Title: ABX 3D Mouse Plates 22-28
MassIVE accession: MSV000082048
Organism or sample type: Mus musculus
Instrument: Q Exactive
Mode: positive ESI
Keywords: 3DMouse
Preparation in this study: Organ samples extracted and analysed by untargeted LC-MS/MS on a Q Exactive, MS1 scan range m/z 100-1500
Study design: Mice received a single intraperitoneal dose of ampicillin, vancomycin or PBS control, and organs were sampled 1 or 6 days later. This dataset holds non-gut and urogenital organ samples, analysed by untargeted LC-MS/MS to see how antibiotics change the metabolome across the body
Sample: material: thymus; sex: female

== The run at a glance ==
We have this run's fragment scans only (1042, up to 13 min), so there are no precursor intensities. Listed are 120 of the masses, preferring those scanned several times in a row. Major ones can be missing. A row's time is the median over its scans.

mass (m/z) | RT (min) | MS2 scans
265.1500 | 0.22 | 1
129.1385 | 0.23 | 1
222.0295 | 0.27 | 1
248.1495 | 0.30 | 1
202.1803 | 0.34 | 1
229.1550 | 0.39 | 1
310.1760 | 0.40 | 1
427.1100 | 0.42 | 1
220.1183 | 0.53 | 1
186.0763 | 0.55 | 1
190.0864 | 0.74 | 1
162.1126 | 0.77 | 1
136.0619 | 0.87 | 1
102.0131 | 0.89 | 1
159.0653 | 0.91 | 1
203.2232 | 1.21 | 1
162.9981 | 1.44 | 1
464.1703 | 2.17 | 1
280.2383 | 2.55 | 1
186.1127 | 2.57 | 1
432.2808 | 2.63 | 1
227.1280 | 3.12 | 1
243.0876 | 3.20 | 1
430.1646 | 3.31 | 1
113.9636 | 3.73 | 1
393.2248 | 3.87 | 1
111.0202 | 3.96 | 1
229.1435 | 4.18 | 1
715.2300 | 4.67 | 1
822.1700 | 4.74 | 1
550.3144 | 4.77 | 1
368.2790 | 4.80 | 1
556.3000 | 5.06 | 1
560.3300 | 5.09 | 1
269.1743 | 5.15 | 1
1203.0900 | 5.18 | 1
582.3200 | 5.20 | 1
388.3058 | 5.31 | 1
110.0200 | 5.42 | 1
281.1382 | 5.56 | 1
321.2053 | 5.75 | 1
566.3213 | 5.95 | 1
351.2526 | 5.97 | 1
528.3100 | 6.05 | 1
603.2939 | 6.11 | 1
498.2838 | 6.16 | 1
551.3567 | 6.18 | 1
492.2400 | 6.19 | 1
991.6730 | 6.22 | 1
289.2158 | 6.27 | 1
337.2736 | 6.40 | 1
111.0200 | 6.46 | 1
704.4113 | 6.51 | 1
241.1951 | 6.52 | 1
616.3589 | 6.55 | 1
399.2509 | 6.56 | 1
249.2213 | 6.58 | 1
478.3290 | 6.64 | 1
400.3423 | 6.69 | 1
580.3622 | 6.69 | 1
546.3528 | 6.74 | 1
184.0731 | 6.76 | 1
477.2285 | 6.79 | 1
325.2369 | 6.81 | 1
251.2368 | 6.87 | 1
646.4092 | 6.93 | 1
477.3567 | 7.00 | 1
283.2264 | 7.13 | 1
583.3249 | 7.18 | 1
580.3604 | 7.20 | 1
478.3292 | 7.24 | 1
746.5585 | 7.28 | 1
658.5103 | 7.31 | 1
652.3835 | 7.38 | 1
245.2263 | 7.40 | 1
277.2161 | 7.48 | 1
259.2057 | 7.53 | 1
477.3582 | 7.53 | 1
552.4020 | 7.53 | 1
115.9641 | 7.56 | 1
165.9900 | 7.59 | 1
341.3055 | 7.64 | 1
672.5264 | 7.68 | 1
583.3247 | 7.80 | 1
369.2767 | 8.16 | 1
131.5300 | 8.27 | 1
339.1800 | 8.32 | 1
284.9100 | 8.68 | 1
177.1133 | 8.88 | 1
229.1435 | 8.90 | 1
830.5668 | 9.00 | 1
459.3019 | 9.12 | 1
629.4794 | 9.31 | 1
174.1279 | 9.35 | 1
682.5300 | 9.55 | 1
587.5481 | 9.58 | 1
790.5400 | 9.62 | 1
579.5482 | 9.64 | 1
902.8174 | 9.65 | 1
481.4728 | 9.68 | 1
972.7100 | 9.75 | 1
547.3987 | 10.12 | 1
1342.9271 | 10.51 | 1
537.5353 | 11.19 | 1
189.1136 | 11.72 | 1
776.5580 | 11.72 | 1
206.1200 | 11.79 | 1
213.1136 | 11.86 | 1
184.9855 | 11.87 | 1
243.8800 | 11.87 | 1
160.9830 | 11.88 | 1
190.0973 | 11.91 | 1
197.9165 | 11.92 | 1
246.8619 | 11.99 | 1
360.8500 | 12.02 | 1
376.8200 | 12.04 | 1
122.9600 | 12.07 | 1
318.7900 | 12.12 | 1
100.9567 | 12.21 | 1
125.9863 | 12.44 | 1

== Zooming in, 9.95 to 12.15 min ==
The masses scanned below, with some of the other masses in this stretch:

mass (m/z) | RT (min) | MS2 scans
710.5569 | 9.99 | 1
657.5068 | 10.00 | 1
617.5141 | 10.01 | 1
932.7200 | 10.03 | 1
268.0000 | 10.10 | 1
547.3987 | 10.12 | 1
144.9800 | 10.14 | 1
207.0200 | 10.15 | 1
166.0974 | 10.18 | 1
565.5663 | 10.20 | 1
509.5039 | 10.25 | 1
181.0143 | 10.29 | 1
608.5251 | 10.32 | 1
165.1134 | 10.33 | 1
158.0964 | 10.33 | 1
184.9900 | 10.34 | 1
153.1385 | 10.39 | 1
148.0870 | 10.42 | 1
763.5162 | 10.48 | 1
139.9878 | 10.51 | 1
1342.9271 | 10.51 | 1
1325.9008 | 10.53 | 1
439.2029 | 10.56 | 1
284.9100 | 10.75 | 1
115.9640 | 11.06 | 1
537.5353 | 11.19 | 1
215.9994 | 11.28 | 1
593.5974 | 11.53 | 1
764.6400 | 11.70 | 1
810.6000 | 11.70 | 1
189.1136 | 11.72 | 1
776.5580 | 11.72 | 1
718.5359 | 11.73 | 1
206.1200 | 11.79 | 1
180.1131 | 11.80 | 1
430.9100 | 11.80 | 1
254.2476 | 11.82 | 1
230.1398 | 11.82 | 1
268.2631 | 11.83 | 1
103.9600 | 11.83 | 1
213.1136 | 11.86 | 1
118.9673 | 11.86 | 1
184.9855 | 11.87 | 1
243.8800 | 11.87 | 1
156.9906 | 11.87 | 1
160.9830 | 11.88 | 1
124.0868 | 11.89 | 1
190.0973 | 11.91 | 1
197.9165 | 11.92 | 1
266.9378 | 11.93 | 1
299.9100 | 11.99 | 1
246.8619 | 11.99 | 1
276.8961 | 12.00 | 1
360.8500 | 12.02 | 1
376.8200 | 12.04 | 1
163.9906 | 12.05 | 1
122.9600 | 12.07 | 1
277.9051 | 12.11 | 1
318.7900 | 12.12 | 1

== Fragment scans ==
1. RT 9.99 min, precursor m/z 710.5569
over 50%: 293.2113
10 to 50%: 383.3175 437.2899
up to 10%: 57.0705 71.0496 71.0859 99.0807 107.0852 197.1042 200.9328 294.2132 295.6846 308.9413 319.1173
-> Ion formula probably C41H76NO8+.

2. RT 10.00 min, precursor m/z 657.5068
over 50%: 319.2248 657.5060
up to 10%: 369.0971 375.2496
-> Ion formula probably C39H70NaO6+. This scan alone may not settle the call.

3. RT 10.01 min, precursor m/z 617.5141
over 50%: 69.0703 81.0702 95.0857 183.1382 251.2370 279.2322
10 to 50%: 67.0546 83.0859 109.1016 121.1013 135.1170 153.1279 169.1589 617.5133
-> Ion C39H69O5+, likely [M+H]+ of C39H68O5; structure open. This scan alone may not settle the call.

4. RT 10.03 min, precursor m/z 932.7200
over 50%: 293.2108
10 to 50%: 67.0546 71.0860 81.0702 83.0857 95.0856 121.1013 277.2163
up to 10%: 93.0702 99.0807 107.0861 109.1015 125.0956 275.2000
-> Small ions: 121.1013 C9H13+, 95.0856 C7H11+, 81.0702 C6H9+, 71.0860 C5H11+, 67.0546 C5H7+. No confident formula. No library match.

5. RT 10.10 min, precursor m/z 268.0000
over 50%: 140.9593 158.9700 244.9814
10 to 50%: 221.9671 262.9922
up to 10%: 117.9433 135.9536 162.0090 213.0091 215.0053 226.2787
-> Likely inorganic or metal-containing ion.

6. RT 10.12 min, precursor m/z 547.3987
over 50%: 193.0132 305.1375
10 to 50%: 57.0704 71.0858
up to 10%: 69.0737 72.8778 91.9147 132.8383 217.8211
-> Ion C33H55O6+, likely [M+H]+ of C33H54O6; structure open. Class: Benzene and substituted derivatives.

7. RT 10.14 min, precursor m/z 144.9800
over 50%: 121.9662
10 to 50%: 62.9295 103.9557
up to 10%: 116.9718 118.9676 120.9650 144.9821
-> Likely inorganic or metal-containing ion.

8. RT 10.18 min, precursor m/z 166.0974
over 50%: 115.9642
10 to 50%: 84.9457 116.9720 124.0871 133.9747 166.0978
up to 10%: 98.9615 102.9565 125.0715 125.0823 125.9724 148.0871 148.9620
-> Neutral losses: C2H2O to 124.0871. Composition C8H12N3O+; not identified further. This scan alone may not settle the call. Some main peaks are unassigned, so the spectrum may be mixed.

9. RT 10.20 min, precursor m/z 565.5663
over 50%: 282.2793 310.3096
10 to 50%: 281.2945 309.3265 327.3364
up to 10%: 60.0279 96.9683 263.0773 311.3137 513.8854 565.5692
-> [M+H]+ of C36H72N2O2; probably N-[2-(hexadecanoylamino)ethyl]octadecanamide, CCCCCCCCCCCCCCCCCC(=O)NCCNC(=O)CCCCCCCCCCCCCCC or a near isomer. Class: Fatty Acyls.

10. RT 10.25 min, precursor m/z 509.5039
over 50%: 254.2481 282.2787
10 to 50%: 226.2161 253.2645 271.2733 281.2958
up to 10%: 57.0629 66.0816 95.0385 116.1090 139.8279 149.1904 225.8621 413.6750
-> Ion C32H65N2O2+, likely [M+H]+ of C32H64N2O2; structure open. Class: Fatty Acyls.
Candidates for C32H64N2O2 [M+H]+, with the chance of each: 50% N-[2-(tetradecanoylamino)ethyl]hexadecanamide, CCCCCCCCCCCCCCCC(=O)NCCNC(=O)CCCCCCCCCCCCC; 50% none of these

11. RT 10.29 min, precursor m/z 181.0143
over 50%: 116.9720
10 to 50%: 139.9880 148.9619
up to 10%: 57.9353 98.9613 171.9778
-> Likely inorganic or metal-containing ion.

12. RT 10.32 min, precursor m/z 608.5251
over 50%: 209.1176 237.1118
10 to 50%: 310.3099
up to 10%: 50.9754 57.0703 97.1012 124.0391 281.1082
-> Level 4: C37H70NO5+.

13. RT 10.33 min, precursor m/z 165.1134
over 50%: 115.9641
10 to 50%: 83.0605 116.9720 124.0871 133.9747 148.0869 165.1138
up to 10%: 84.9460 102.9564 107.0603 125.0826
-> Neutral losses: NH3 to 148.0869. Ion formula probably C8H13N4+. This scan alone may not settle the call. Some main peaks are unassigned, so the spectrum may be mixed.

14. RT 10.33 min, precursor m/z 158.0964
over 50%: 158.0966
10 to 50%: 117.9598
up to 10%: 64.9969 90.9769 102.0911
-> Likely inorganic or metal-containing ion. This scan alone may not settle the call.

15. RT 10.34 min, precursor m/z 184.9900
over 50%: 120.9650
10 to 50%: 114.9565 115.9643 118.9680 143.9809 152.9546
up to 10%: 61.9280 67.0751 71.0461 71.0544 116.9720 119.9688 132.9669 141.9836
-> Likely inorganic or metal-containing ion.

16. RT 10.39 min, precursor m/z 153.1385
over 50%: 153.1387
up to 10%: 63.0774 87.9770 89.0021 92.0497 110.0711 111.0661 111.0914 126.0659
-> Neutral losses: C3H6 to 111.0914. Ion formula probably C9H17N2+. This scan alone may not settle the call.

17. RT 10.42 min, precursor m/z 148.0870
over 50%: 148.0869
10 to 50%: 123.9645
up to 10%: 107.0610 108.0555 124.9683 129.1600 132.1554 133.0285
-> Composition C8H10N3+; not identified further. This scan alone may not settle the call.

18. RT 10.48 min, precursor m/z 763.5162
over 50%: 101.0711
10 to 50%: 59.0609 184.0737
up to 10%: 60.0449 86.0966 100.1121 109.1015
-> Small ions: 101.0711 C4H9N2O+, 100.1121 C6H14N+, 60.0449 C2H6NO+, 59.0609 C2H7N2+. No confident formula. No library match.

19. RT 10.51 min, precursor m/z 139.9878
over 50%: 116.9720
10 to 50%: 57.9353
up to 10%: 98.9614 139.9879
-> Likely inorganic or metal-containing ion.

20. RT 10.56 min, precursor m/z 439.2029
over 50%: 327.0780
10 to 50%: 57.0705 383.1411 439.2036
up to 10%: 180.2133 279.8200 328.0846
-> Ion C26H32O4P+, likely [M+H]+ of C26H31O4P; structure open.
Candidates for C26H31O4P [M+H]+, with the chance of each: 16% bis(4-tert-butylphenyl) phenyl phosphate, CC(C)(C)c1ccc(OP(=O)(Oc2ccccc2)Oc2ccc(C(C)(C)C)cc2)cc1; 15% bis(2-tert-butylphenyl) phenyl phosphate, CC(C)(C)c1ccccc1OP(=O)(Oc1ccccc1)Oc1ccccc1C(C)(C)C; 5% (2,4-ditert-butylphenyl) diphenyl phosphate, CC(C)(C)c1ccc(OP(=O)(Oc2ccccc2)Oc2ccccc2)c(C(C)(C)C)c1; 3% bis(3-tert-butylphenyl) phenyl phosphate, CC(C)(C)c1cccc(OP(=O)(Oc2ccccc2)Oc2cccc(C(C)(C)C)c2)c1; 61% none of these

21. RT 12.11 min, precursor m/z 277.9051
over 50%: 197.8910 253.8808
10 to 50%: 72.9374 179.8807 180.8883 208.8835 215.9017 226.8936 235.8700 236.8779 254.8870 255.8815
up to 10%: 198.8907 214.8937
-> Likely inorganic or metal-containing ion.

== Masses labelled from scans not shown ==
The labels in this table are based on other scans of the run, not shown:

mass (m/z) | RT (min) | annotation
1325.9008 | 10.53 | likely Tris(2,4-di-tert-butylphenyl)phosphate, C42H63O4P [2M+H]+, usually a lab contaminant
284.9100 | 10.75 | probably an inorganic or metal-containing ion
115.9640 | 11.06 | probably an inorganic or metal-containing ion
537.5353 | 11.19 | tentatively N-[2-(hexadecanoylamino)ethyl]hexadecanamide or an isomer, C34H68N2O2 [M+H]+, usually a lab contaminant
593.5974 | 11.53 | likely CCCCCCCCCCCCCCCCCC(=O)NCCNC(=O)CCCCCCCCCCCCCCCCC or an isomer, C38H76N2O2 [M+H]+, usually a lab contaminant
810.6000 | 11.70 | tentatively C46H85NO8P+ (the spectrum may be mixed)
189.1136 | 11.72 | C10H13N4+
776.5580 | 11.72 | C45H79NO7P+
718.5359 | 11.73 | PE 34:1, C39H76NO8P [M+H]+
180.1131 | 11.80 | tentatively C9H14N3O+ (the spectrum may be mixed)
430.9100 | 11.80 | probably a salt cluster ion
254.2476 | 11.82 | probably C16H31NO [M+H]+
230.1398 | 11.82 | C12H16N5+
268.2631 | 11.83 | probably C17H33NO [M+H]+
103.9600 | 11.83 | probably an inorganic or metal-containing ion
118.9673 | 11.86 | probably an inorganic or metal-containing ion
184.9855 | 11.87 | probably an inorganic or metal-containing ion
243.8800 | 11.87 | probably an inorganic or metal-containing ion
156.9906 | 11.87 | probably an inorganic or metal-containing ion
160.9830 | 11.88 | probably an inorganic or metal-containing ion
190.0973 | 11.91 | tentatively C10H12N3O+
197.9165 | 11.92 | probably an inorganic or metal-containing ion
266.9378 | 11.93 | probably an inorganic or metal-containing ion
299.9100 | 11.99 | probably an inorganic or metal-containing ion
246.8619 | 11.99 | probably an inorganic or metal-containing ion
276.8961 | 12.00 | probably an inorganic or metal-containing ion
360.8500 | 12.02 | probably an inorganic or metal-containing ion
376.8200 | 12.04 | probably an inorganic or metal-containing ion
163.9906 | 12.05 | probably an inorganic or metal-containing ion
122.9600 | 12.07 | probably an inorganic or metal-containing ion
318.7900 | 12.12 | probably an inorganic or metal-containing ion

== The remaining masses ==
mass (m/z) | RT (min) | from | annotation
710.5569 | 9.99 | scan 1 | tentatively C41H76NO8+
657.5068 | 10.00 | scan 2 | tentatively C39H70NaO6+
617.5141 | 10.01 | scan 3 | probably C39H68O5 [M+H]+
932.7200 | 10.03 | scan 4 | no label
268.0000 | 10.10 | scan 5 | probably an inorganic or metal-containing ion
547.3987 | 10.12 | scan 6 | probably C33H54O6 [M+H]+
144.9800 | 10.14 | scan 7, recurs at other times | probably an inorganic or metal-containing ion (perhaps background, or a peak's tail)
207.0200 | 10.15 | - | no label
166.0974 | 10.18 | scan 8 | probably C8H12N3O+ (the spectrum may be mixed)
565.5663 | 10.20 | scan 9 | likely N-[2-(hexadecanoylamino)ethyl]octadecanamide or an isomer, C36H72N2O2 [M+H]+, usually a lab contaminant
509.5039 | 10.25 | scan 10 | probably C32H64N2O2 [M+H]+
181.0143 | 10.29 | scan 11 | probably an inorganic or metal-containing ion
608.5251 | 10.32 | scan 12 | C37H70NO5+
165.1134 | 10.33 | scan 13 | tentatively C8H13N4+ (the spectrum may be mixed)
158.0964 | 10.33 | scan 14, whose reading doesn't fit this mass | no label
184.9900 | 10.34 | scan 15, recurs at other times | probably an inorganic or metal-containing ion (perhaps background, or a peak's tail)
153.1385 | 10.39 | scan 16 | tentatively C9H17N2+
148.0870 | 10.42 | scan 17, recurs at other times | probably C8H10N3+ (perhaps background, or a peak's tail)
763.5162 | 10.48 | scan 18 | no label
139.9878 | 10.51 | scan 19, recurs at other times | probably an inorganic or metal-containing ion (perhaps background, or a peak's tail)
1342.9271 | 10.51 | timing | probably [2M+NH4]+ of the molecule that gives 1325.9008 (likely Tris(2,4-di-tert-butylphenyl)phosphate), usually a lab contaminant
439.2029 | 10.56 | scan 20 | probably C26H31O4P [M+H]+
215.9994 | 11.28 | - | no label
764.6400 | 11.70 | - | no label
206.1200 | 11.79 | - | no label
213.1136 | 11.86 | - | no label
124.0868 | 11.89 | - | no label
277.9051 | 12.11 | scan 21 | probably an inorganic or metal-containing ion

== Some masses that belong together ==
- At 10.53 min, 2 masses probably come from one molecule, likely Tris(2,4-di-tert-butylphenyl)phosphate (C42H63O4P), usually a lab contaminant: 1325.9008 [2M+H]+ and 1342.9271 [2M+NH4]+.